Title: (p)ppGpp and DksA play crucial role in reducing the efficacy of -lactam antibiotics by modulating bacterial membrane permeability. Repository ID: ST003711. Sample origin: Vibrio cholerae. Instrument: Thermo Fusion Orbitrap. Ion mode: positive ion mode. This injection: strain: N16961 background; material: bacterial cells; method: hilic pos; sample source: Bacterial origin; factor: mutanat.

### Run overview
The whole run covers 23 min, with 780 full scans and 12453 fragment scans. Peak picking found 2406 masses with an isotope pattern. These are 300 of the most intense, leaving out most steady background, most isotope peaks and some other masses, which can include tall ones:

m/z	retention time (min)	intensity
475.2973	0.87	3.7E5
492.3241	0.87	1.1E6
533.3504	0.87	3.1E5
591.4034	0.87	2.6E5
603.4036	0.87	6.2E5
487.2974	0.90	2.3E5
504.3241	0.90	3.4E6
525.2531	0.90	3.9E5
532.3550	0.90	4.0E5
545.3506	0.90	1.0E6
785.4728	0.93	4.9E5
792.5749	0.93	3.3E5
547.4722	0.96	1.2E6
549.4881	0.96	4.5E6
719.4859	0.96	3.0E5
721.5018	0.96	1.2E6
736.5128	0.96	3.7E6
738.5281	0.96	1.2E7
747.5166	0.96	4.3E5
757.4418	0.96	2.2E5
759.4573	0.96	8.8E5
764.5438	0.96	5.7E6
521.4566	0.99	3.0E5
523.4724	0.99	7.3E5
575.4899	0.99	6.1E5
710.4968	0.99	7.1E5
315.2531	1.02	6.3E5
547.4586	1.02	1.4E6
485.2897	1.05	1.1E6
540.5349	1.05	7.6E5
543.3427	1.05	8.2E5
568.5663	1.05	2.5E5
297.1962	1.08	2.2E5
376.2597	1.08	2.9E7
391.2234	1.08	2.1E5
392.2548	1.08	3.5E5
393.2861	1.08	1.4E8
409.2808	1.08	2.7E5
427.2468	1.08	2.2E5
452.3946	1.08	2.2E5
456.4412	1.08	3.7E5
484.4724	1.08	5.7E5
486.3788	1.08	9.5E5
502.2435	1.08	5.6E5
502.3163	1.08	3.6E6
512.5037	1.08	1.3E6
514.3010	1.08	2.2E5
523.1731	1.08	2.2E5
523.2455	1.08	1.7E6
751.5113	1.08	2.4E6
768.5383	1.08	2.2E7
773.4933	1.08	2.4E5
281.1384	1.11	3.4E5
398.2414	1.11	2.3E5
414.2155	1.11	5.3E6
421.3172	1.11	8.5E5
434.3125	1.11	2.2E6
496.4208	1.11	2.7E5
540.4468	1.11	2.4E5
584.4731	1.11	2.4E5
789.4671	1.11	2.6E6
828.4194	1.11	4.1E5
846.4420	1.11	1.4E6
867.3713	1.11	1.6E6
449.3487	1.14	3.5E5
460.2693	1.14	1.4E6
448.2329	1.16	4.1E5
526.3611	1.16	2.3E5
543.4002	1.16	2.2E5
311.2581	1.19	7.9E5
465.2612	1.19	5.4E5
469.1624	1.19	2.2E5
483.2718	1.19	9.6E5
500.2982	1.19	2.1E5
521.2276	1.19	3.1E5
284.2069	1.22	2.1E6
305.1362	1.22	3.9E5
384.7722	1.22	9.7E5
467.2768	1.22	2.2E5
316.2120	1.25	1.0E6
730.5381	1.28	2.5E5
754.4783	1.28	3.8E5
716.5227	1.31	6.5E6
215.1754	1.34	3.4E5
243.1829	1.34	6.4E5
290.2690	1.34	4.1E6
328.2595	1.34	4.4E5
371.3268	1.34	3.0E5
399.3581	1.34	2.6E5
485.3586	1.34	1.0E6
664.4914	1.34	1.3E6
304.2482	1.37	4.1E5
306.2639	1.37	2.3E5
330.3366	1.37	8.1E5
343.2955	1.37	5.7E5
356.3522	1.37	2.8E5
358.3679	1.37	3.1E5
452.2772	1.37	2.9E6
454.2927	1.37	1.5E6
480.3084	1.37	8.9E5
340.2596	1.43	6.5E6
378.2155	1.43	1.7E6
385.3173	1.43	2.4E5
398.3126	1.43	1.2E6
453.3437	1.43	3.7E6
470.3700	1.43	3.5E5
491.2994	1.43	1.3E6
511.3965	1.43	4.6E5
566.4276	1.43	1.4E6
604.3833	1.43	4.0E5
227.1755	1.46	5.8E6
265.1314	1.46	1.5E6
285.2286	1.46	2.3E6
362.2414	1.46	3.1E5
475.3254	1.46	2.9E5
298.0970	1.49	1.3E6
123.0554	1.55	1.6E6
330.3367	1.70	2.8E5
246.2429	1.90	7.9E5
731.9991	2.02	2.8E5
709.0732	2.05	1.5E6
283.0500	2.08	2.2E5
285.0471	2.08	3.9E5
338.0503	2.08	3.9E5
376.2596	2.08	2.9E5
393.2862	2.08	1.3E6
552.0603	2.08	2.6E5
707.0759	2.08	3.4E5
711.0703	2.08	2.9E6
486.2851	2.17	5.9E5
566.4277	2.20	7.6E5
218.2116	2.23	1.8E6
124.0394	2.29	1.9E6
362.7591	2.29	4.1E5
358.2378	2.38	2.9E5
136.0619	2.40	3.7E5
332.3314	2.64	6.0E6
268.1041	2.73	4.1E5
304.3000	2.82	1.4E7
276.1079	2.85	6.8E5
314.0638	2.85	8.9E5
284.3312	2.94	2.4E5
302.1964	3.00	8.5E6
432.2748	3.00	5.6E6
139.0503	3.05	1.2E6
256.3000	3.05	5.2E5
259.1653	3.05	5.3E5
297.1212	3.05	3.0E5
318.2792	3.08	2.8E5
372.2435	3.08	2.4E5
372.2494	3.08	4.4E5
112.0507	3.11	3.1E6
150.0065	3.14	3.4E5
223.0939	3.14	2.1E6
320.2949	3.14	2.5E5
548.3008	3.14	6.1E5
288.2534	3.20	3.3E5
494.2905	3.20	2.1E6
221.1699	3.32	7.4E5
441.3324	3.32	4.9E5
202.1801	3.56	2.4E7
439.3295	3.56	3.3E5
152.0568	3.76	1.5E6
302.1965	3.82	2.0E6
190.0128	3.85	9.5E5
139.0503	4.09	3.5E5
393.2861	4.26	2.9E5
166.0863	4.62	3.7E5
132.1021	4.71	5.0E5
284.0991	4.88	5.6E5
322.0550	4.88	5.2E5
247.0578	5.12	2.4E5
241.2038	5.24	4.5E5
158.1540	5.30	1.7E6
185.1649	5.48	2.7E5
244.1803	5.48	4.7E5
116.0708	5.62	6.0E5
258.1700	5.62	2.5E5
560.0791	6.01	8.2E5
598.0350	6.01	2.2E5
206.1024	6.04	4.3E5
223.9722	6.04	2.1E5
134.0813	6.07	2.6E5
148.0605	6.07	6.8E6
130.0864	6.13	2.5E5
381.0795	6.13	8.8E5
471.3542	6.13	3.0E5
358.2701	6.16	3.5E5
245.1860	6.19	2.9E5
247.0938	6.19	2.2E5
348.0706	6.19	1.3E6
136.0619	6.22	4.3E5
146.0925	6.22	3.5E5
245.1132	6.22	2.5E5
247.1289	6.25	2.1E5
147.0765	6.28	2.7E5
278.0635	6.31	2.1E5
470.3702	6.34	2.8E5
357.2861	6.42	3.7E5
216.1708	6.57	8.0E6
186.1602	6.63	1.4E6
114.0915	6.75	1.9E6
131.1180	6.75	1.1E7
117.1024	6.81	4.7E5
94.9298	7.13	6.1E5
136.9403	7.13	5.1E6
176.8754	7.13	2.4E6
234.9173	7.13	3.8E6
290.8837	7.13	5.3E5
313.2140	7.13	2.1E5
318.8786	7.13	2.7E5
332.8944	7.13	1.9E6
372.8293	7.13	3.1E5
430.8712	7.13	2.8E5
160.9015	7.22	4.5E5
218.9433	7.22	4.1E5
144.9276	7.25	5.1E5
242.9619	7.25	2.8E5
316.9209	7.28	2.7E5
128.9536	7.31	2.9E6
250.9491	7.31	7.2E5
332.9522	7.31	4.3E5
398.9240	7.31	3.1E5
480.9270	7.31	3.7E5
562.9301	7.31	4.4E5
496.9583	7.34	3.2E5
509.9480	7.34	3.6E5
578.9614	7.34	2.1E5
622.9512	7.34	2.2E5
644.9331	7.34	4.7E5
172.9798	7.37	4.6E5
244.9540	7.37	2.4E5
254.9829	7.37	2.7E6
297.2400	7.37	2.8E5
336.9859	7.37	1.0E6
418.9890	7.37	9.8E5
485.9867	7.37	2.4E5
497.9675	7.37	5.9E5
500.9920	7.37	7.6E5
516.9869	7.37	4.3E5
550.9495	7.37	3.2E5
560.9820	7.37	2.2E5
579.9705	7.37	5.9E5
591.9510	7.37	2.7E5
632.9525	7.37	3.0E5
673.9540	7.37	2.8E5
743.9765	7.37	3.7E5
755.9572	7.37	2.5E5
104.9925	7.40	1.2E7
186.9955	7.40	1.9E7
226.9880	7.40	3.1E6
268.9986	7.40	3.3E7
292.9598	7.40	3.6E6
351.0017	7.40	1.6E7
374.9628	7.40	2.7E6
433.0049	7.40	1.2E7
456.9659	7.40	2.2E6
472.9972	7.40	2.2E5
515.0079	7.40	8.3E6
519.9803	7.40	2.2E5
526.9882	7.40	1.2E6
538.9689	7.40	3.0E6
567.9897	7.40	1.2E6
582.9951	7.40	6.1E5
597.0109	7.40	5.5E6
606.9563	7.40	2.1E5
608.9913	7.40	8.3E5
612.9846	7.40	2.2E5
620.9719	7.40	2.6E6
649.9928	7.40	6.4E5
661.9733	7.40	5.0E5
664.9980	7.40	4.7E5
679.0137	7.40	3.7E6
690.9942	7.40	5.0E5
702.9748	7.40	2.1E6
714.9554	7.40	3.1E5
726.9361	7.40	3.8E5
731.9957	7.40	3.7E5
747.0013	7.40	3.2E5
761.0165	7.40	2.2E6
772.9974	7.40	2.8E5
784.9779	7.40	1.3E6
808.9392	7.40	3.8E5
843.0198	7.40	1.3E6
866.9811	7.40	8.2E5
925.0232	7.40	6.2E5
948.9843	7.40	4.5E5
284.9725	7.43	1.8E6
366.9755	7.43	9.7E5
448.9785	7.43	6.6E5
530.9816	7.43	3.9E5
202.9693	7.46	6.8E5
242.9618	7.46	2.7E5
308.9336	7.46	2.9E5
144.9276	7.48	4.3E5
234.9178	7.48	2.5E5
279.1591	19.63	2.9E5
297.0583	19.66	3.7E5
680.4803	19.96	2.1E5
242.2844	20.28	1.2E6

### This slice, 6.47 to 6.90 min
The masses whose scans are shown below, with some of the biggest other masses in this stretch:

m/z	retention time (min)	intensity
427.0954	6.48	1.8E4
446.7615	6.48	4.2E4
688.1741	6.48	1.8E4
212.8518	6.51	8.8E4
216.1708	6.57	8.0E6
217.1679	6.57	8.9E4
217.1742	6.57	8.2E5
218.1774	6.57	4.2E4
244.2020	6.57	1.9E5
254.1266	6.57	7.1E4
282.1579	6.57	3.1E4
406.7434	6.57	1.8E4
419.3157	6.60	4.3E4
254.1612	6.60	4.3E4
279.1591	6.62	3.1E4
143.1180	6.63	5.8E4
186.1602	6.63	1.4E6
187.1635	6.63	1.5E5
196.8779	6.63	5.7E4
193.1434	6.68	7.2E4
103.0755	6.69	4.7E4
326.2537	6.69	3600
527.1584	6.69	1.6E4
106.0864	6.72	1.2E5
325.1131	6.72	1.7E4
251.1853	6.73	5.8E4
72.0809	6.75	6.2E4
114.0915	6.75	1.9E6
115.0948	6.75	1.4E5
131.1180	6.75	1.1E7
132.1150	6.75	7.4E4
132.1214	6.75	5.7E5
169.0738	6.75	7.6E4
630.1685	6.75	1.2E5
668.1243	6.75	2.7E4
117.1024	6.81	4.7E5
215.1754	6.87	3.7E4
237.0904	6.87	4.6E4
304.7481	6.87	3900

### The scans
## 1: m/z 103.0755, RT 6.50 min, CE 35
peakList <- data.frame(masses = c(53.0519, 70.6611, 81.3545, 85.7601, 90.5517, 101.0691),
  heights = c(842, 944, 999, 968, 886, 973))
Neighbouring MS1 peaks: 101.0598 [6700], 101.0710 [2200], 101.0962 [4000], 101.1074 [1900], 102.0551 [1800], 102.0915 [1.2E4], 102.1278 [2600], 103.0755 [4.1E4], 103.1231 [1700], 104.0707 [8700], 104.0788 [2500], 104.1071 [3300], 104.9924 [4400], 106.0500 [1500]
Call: Ion formula C5H11O2+; adduct and structure open. This scan alone may not settle the call. Some main peaks are unassigned, so the spectrum may be mixed.

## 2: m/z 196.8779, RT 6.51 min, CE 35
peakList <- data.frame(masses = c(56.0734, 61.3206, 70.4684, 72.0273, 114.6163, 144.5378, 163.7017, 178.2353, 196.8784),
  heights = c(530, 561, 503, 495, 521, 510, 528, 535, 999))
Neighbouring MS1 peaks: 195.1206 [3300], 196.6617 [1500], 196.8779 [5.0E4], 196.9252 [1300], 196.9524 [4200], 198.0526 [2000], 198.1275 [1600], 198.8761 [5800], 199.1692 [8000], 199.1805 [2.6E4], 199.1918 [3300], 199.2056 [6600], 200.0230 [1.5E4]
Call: Likely inorganic or metal-containing ion. This scan alone may not settle the call.

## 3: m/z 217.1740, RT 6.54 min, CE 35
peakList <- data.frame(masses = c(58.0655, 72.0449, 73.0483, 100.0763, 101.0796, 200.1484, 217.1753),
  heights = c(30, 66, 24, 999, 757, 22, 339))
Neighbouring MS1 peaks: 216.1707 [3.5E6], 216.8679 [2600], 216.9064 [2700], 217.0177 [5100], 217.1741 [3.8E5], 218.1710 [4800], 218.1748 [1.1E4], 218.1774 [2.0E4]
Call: Tentatively N-[3-(3-acetamidopropylamino)propyl]acetamide, CC(=O)NCCCNCCCNC(C)=O (C10H21N3O2, [M+H]+). The selected precursor is its M+1 isotope peak.

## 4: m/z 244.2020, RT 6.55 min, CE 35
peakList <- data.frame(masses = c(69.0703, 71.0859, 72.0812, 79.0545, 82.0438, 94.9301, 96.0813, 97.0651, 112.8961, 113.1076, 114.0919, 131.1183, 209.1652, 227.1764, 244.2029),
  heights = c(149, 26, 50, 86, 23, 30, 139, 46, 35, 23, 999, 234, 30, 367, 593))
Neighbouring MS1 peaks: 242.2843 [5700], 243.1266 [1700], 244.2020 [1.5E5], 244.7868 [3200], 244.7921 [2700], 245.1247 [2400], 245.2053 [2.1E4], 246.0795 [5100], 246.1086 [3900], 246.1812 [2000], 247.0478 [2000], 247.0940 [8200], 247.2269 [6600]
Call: Ion formula C12H26N3O2+; adduct and structure open.
Fragment ions: 244.2029 C12H26N3O2+ precursor; 227.1764 C12H23N2O2+ (NH3 lost); 131.1183 C6H15N2O+ (C6H11NO lost); 114.0919 C6H12NO+ (C6H14N2O lost); 97.0651 C6H9O+ (C6H17N3O lost); 96.0813 C6H10N+ (C6H16N2O2 lost); 79.0545 C6H7+; 72.0812 C4H10N+ (C8H16N2O2 lost); 69.0703 C5H9+ (C7H17N3O2 lost)

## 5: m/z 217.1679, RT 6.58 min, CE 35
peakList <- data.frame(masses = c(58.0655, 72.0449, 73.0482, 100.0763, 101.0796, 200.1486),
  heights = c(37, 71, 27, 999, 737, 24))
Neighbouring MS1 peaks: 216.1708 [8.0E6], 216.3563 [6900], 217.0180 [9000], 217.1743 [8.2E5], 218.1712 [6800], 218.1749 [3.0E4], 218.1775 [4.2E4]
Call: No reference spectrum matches. Formula: undetermined. The spectrum may be mixed.

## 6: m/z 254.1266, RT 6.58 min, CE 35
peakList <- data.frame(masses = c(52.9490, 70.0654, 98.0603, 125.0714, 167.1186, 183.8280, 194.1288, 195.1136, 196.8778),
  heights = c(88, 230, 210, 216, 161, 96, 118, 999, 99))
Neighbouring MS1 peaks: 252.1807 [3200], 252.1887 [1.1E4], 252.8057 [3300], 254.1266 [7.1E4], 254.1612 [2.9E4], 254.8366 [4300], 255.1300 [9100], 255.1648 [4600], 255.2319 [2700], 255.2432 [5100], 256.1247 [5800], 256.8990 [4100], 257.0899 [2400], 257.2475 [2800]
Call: Tentatively N-[3-(3-acetamidopropylamino)propyl]acetamide, CC(=O)NCCCNCCCNC(C)=O (C10H21N3O2, [M+K]+). Another ion of the same compound would help confirm this.
Fragment ions: 167.1186 C9H15N2O+; 125.0714 C6H9N2O+; 98.0603 C5H8NO+ (C5H13KN2O lost); 70.0654 C4H8N+ (C6H13KN2O2 lost)

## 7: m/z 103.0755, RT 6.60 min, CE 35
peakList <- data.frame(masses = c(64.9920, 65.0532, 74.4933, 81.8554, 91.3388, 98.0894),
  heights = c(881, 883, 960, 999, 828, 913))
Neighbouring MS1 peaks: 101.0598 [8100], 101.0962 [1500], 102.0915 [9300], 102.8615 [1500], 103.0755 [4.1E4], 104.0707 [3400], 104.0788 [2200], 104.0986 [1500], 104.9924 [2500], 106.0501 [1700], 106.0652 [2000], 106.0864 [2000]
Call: Ion formula C5H11O2+; adduct and structure open. May be an in-source fragment. Some main peaks are unassigned, so the spectrum may be mixed.

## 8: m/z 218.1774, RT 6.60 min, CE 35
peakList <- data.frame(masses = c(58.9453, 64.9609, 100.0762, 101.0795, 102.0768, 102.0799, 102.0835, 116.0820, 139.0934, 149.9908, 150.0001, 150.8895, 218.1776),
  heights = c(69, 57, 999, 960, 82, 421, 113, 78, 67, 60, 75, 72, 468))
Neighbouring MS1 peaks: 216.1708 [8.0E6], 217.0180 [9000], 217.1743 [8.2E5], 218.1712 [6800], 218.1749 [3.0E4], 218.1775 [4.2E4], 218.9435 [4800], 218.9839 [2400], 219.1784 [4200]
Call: Ion formula C10H22N3O2+; adduct and structure open. The selected precursor is its M+2 isotope peak.

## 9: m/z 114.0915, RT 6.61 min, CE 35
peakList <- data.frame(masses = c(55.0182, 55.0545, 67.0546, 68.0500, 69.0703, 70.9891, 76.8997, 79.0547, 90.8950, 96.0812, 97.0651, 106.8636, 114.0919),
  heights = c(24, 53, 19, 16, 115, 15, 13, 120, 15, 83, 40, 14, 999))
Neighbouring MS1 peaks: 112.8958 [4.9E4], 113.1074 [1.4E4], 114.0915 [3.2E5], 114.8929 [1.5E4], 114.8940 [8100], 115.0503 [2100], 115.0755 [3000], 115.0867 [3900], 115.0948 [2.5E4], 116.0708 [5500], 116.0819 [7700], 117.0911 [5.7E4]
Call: Ion formula C6H12NO+; adduct and structure open.
Fragment ions: 114.0919 C6H12NO+ precursor; 97.0651 C6H9O+ (NH3 lost); 96.0812 C6H10N+ (H2O lost); 79.0547 C6H7+ (H2O + NH3 lost); 69.0703 C5H9+ (CH3NO lost); 68.0500 C4H6N+ (C2H6O lost); 67.0546 C5H7+ (CH5NO lost); 55.0545 C4H7+ (C2H5NO lost); 55.0182 C3H3O+ (C3H9N lost)

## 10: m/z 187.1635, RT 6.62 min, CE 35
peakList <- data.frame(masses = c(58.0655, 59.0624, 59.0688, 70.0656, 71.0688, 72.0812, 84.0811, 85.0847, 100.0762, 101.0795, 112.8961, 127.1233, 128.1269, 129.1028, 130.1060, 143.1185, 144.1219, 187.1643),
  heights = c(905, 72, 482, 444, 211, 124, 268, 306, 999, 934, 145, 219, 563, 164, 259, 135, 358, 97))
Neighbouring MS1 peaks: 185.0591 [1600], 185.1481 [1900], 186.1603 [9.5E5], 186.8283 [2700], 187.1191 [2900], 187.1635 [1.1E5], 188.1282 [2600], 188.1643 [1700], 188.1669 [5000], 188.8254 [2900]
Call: Ion formula C9H20N3O+; adduct and structure open. The selected precursor is its M+1 isotope peak.

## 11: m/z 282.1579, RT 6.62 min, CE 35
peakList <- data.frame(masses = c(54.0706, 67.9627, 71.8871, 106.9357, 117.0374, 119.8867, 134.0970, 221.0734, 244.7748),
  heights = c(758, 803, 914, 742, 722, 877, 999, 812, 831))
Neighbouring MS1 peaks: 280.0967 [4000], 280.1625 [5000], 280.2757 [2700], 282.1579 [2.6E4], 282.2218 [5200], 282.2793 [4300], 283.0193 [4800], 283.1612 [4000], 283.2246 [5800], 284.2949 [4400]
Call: Ion formula C12H25KN3O2+; adduct and structure open. Another ion of the same compound would help confirm this. Some main peaks are unassigned, so the spectrum may be mixed.

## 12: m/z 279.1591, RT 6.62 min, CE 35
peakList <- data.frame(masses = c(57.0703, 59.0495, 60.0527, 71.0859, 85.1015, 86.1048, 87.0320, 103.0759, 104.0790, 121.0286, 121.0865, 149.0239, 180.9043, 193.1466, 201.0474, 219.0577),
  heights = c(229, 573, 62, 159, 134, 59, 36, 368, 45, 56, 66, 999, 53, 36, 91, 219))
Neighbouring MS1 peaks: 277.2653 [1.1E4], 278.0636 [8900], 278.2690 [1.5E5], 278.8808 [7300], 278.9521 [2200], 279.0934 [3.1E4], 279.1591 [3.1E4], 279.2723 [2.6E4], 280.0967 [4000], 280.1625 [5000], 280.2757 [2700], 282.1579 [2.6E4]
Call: Ion formula C16H23O4+; adduct and structure open.
Ranked candidates for C16H22O4 [M+H]+: 0.15 Octyl hydrogen phthalate, CCCCCCCCOC(=O)c1ccccc1C(=O)O; 0.06 Dibutyl phthalate, CCCCOC(=O)c1ccccc1C(=O)OCCCC; 0.05 Diisobutyl phthalate, CC(C)COC(=O)c1ccccc1C(=O)OCC(C)C; 0.74 something else
Fragment ions: 149.0239 C8H5O3+ (C8H18O lost); 121.0865 C5H13O3+ (C11H10O lost); 121.0286 C7H5O2+ (C9H18O2 lost); 103.0759 C5H11O2+ (C11H12O2 lost); 85.1015 C6H13+ (C10H10O4 lost); 71.0859 C5H11+; 59.0495 C3H7O+; 57.0703 C4H9+

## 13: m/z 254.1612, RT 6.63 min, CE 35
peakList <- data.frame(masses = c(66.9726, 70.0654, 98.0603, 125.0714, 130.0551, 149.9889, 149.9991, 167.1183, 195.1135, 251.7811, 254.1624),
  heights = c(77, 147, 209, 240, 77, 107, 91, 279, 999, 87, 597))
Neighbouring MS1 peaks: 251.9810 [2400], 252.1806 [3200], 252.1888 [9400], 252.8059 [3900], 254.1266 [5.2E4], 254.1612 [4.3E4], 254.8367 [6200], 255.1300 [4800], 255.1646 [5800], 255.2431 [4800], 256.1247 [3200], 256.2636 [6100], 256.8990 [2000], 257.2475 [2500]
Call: Tentatively Verpacamide A, NC(N)=NCCCC1NC(=O)C2CCCN2C1=O or a related isomer (C11H19N5O2, [M+H]+). The spectrum may be mixed.
Fragment ions: 254.1624 C11H20N5O2+ precursor; 195.1135 C10H15N2O2+ (CH5N3 lost); 167.1183 C9H15N2O+ (C2H5N3O lost); 125.0714 C6H9N2O+ (C5H11N3O lost); 98.0603 C5H8NO+ (C6H12N4O lost); 70.0654 C4H8N+ (C7H12N4O2 lost)

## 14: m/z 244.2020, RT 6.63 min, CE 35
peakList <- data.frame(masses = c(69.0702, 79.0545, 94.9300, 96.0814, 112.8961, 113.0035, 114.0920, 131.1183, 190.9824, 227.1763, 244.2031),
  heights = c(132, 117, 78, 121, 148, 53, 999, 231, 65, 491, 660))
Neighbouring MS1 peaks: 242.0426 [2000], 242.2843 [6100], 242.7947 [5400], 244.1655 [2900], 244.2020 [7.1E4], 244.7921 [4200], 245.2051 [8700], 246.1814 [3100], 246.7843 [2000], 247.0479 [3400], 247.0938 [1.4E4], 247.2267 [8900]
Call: Ion formula C12H26N3O2+; adduct and structure open.
Fragment ions: 244.2031 C12H26N3O2+ precursor; 227.1763 C12H23N2O2+ (NH3 lost); 131.1183 C6H15N2O+ (C6H11NO lost); 114.0920 C6H12NO+ (C6H14N2O lost); 96.0814 C6H10N+ (C6H16N2O2 lost); 79.0545 C6H7+; 69.0702 C5H9+ (C7H17N3O2 lost)

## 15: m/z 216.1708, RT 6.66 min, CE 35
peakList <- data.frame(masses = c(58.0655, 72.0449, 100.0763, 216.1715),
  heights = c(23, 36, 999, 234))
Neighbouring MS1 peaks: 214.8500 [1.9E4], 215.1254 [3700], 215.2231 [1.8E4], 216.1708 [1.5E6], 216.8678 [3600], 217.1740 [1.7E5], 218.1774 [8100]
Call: Comes out with scan 6, and together they fit one molecule, C10H21N3O2, as [M+K]+ there and [M+H]+ here. The ion is then C10H22N3O2+.
Fragment ions: 216.1715 C10H22N3O2+ precursor; 100.0763 C5H10NO+ (C5H12N2O lost)

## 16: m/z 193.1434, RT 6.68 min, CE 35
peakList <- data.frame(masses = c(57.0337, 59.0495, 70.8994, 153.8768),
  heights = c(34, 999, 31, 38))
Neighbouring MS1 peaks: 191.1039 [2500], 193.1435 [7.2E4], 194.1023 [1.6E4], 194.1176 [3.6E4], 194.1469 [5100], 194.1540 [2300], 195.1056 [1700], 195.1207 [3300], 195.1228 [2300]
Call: Ion formula C9H21O4+; adduct and structure open.
Ranked candidates for C9H20O4 [M+H]+: 0.13 3-[3-(3-hydroxypropoxy)propoxy]propan-1-ol, OCCCOCCCOCCCO; 0.07 CC(CO)OCCCOCCCO (in silico); 0.04 CCOCCC(OCC)OCCO (in silico); 0.03 1-[2-(2-hydroxypropoxy)propoxy]propan-2-ol, CC(O)COCC(C)OCC(C)O; 0.73 something else
Fragment ions: 59.0495 C3H7O+ (C6H14O3 lost)

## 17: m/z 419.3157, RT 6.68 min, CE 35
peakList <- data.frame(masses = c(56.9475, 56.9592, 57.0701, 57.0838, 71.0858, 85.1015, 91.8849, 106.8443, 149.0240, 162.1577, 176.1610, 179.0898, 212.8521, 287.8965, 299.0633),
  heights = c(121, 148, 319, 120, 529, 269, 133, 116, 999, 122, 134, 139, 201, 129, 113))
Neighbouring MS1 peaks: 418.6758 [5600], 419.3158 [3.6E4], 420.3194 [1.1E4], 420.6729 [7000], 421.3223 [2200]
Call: Tentatively Maxacalcitol, C=C1C(=CC=C2CCCC3(C)C2CCC3C(C)OCCC(C)(C)O)CC(O)CC1O or a related isomer (C26H42O4, [M+H]+). This scan alone may not settle the call.
Ranked candidates for C26H42O4 [M+H]+: 0.35 Maxacalcitol, C=C1C(=CC=C2CCCC3(C)C2CCC3C(C)OCCC(C)(C)O)CC(O)CC1O; 0.07 Diisononyl phthalate, CC(C)CCCCCCOC(=O)c1ccccc1C(=O)OCCCCCCC(C)C; 0.05 Octyl decyl phthalate, CCCCCCCCCCOC(=O)c1ccccc1C(=O)OCCCCCCCC; 0.03 Dinonyl phthalate, CCCCCCCCCOC(=O)c1ccccc1C(=O)OCCCCCCCCC; 0.50 something else
Fragment ions: 149.0240 C8H5O3+; 85.1015 C6H13+; 71.0858 C5H11+; 57.0701 C4H9+

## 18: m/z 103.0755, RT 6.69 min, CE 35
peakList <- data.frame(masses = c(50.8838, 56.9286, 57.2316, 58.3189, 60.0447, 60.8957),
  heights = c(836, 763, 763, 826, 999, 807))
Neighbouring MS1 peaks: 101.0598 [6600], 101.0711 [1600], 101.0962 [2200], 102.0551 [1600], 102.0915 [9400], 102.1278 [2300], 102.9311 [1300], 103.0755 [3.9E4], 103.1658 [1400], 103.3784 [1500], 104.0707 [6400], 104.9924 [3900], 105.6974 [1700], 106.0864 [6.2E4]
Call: Ion formula C5H11O2+; adduct and structure open. May be an in-source fragment. Some main peaks are unassigned, so the spectrum may be mixed.

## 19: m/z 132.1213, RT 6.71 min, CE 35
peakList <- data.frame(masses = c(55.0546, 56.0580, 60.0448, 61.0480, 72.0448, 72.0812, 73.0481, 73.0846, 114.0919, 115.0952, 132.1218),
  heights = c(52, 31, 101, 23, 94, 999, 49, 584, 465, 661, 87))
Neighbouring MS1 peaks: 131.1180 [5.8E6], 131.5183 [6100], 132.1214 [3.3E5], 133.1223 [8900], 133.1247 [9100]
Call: [M+H]+ of C6H14N2O: N-acetylputrescine, CC(=O)NCCCCN. The selected precursor is its M+1 isotope peak.

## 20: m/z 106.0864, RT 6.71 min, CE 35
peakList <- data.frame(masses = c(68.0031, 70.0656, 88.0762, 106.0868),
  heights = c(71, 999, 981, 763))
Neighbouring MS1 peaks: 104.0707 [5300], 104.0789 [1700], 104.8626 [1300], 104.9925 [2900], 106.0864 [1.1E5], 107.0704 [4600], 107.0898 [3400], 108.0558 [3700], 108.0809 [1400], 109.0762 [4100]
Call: Ion C4H12NO2+, likely [M+H]+ of C4H11NO2; structure open.
Ranked candidates for C4H11NO2 [M+H]+: 0.37 Diethanolamine, OCCNCCO; 0.13 1-[hydroxy(methyl)amino]propan-2-ol, CC(O)CN(C)O; 0.06 1-(methylamino)propane-2,2-diol, CNCC(C)(O)O; 0.44 something else
Fragment ions: 106.0868 C4H12NO2+ precursor; 88.0762 C4H10NO+ (H2O lost); 70.0656 C4H8N+ (2 H2O lost)

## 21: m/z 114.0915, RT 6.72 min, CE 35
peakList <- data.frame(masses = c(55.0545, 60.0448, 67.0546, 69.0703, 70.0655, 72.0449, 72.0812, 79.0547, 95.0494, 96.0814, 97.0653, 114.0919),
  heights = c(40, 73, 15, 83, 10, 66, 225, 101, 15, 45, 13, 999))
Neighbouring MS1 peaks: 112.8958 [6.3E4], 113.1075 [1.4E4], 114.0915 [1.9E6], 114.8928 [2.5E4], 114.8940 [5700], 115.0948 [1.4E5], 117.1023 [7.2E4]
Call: Ion formula C6H12NO+; adduct and structure open.
Fragment ions: 114.0919 C6H12NO+ precursor; 97.0653 C6H9O+ (NH3 lost); 96.0814 C6H10N+ (H2O lost); 79.0547 C6H7+ (H2O + NH3 lost); 72.0812 C4H10N+ (C2H2O lost); 72.0449 C3H6NO+ (C3H6 lost); 70.0655 C4H8N+ (C2H4O lost); 69.0703 C5H9+ (CH3NO lost); 67.0546 C5H7+ (CH5NO lost); 60.0448 C2H6NO+ (C4H6 lost); 55.0545 C4H7+ (C2H5NO lost)

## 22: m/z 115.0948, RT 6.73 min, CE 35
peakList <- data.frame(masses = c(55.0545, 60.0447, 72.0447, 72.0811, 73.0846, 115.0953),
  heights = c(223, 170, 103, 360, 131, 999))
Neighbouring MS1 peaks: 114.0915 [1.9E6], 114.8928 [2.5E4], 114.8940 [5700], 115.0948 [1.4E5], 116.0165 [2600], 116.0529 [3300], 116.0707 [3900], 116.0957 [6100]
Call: Ion C6H12NO+, likely [M+H]+ of C6H11NO; structure open. The selected precursor is its M+1 isotope peak.

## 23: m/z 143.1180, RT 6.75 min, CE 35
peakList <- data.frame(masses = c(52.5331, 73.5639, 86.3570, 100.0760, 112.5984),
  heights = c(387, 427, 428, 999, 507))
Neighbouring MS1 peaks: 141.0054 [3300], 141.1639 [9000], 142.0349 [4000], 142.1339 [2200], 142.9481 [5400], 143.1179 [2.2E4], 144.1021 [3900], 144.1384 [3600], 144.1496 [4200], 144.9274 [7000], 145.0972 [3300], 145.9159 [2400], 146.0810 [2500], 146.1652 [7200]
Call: Ion formula C7H15N2O+; adduct and structure open. May be an in-source fragment. Some main peaks are unassigned, so the spectrum may be mixed.

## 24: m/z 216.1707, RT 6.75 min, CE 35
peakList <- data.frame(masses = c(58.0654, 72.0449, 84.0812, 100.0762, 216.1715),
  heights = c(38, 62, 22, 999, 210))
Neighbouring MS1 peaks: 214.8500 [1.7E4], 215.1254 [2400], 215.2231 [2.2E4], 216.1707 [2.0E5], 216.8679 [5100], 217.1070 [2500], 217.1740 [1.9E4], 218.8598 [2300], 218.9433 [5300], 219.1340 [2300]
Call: Elutes with scan 6, and the two masses fit one molecule, C10H21N3O2, as [M+K]+ there and [M+H]+ here. That would make the ion C10H22N3O2+.
Fragment ions: 216.1715 C10H22N3O2+ precursor; 100.0762 C5H10NO+ (C5H12N2O lost); 72.0449 C3H6NO+ (C7H16N2O lost)

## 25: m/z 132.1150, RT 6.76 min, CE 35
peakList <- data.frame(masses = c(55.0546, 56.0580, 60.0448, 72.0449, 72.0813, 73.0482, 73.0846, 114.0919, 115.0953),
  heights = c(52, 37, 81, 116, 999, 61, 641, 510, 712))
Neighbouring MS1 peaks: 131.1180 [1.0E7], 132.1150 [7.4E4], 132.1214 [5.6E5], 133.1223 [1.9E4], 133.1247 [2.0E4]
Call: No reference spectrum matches. Formula: undetermined. The spectrum may be mixed.

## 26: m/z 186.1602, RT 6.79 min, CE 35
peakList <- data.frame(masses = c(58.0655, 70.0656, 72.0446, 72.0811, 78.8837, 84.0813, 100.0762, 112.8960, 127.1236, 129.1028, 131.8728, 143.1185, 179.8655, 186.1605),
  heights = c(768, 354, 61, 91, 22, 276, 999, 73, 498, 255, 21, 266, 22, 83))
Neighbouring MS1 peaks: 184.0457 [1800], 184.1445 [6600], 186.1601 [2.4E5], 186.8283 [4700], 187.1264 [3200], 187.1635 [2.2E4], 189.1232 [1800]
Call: Ion C9H20N3O+, likely [M+H]+ of C9H19N3O; structure open.
Fragment ions: 186.1605 C9H20N3O+ precursor; 143.1185 C7H15N2O+ (C2H5N lost); 129.1028 C6H13N2O+ (C3H7N lost); 127.1236 C7H15N2+ (C2H5NO lost); 100.0762 C5H10NO+ (C4H10N2 lost); 84.0813 C5H10N+ (C4H10N2O lost); 72.0811 C4H10N+ (C5H10N2O lost); 72.0446 C3H6NO+ (C6H14N2 lost); 70.0656 C4H8N+ (C5H12N2O lost); 58.0655 C3H8N+ (C6H12N2O lost)

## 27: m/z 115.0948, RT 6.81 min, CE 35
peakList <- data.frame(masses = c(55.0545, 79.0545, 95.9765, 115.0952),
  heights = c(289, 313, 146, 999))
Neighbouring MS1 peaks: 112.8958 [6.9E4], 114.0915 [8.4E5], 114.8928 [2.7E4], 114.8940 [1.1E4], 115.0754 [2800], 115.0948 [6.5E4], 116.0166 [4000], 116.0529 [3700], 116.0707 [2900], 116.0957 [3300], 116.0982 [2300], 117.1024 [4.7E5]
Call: Ion formula C6H12NO+; adduct and structure open. The selected precursor is its M+1 isotope peak.

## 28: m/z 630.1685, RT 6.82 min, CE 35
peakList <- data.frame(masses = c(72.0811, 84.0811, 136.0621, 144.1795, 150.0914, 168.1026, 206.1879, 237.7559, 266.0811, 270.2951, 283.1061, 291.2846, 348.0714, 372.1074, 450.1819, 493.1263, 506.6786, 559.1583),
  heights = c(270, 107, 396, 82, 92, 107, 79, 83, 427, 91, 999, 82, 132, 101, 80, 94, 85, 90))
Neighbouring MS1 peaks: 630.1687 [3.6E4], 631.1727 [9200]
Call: Ion C19H34N7O13P2+, likely [M+H]+ of C19H33N7O13P2; structure open.
Ranked candidates for C19H33N7O13P2 [M+H]+: 0.14 NCCCCNC1OC(COP(=O)(O)OP(=O)(O)OCC2OC(n3cnc4c(N)ncnc43)C(O)C2O)C(O)C1O (in silico); 0.03 NCCCCNCC(=O)C(O)C(O)COP(=O)(O)OP(=O)(O)OCC1OC(n2cnc3c(N)ncnc32)C(O)C1O (in silico); 0.83 something else
Fragment ions: 559.1583 C18H33N4O12P2+ (CHN3O lost); 206.1879 C9H24N3O2+; 84.0811 C5H10N+; 72.0811 C4H10N+

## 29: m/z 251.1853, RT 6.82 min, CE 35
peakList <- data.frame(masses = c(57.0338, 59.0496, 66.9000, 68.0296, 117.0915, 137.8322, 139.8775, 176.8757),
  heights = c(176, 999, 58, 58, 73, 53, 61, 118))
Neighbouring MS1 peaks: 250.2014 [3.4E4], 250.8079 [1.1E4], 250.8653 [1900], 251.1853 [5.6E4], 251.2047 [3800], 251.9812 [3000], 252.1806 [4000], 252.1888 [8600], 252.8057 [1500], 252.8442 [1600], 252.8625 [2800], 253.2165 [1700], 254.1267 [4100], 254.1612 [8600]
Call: Tentatively Tetrapropylene glycol, CC(O)COC(C)COC(C)COC(C)CO (C12H26O5, [M+H]+).
Ranked candidates for C12H26O5 [M+H]+: 0.53 Tetrapropylene glycol, CC(O)COC(C)COC(C)COC(C)CO; 0.06 CC(O)COC(C)COCC(C)OCC(C)O; 0.05 1-[2-[2-(2-hydroxypropoxy)propoxy]propoxy]propan-2-ol, CC(O)COCC(C)OCC(C)OCC(C)O; 0.05 CC(O)COCC(C)OC(C)COCC(C)O; 0.05 3-[3-[3-(3-hydroxypropoxy)propoxy]propoxy]propan-1-ol, OCCCOCCCOCCCOCCCO; 0.26 something else
Fragment ions: 117.0915 C6H13O2+ (C6H14O3 lost); 59.0496 C3H7O+ (C9H20O4 lost); 57.0338 C3H5O+

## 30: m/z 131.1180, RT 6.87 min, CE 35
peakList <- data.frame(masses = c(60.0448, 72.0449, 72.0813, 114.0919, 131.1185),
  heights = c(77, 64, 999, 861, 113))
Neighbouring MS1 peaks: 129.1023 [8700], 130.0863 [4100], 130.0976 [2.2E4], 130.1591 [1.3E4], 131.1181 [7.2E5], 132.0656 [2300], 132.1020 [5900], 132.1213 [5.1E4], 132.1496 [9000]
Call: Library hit: N-acetylputrescine; C6H14N2O; [M+H]+; CC(=O)NCCCCN.
Fragment ions: 131.1185 C6H15N2O+ precursor; 114.0919 C6H12NO+ (NH3 lost); 72.0813 C4H10N+ from *CCCCN; 72.0449 C3H6NO+ (C3H9N lost); 60.0448 C2H6NO+ (C4H9N lost)

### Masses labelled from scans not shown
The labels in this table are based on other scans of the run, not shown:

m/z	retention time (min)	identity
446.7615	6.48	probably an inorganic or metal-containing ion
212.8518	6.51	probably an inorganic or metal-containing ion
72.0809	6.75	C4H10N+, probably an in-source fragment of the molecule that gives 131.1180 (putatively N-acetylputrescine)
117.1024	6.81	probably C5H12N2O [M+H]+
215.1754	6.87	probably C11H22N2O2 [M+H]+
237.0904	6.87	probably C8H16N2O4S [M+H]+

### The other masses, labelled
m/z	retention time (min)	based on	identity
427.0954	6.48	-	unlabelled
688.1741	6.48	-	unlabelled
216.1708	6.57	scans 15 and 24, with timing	probably [M+H]+ of the molecule that gives 254.1266 (C10H21N3O2)
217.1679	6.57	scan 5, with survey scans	probably an isotope peak of 216.1708
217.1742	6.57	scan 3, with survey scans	probably an isotope peak of 216.1708
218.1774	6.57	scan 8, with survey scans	probably an isotope peak of 216.1708
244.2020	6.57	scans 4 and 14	C12H26N3O2+
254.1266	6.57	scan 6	tentatively N-[3-(3-acetamidopropylamino)propyl]acetamide, C10H21N3O2 [M+K]+
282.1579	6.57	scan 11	probably C12H25KN3O2+ (the spectrum may be mixed)
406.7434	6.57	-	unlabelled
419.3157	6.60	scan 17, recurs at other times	tentatively Maxacalcitol or an isomer, C26H42O4 [M+H]+ (perhaps background, or a peak's tail)
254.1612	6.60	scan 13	tentatively Verpacamide A or an isomer, C11H19N5O2 [M+H]+ (the spectrum may be mixed)
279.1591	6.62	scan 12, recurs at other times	C16H23O4+ (perhaps background, or a peak's tail)
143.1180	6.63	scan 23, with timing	C7H15N2O+, probably an in-source fragment of the molecule that gives 186.1602 (C9H19N3O)
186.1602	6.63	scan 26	probably C9H19N3O [M+H]+
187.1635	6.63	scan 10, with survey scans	probably an isotope peak of 186.1602
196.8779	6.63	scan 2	probably an inorganic or metal-containing ion
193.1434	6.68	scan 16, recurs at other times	C9H21O4+ (perhaps background, or a peak's tail)
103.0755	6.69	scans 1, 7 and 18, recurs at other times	probably C5H11O2+ (the spectrum may be mixed) (perhaps background, or a peak's tail)
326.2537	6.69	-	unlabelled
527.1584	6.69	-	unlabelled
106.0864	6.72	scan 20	probably C4H11NO2 [M+H]+
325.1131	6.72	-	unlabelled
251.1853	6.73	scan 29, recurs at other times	tentatively Tetrapropylene glycol, C12H26O5 [M+H]+, usually a lab contaminant (perhaps background, or a peak's tail)
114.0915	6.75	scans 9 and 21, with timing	probably [M+H-NH3]+ of the molecule that gives 131.1180 (putatively N-acetylputrescine)
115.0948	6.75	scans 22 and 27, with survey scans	probably an isotope peak of 114.0915
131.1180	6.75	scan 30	putatively N-acetylputrescine, C6H14N2O [M+H]+
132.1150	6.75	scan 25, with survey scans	probably an isotope peak of 131.1180
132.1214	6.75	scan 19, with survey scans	probably an isotope peak of 131.1180
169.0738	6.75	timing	probably [M+K]+ of the molecule that gives 131.1180 (putatively N-acetylputrescine)
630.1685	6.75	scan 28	probably C19H33N7O13P2 [M+H]+
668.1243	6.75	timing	probably [M+K]+ of the molecule that gives 630.1685 (C19H33N7O13P2)
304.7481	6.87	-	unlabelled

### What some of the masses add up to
- At 6.57 min, 2 masses probably come from one molecule, tentatively N-[3-(3-acetamidopropylamino)propyl]acetamide (C10H21N3O2): 254.1266 [M+K]+ and 216.1708 [M+H]+.
- At 6.63 min, 2 masses probably come from one molecule, C9H19N3O: 186.1602 [M+H]+ and 143.1180 fragment.
- At 6.75 min, 4 masses probably come from one molecule, putatively N-acetylputrescine (C6H14N2O): 131.1180 [M+H]+, 169.0738 [M+K]+, 114.0915 [M+H-NH3]+ and 72.0809 fragment.
- At 6.75 min, 2 masses probably come from one molecule, C19H33N7O13P2: 630.1685 [M+H]+ and 668.1243 [M+K]+.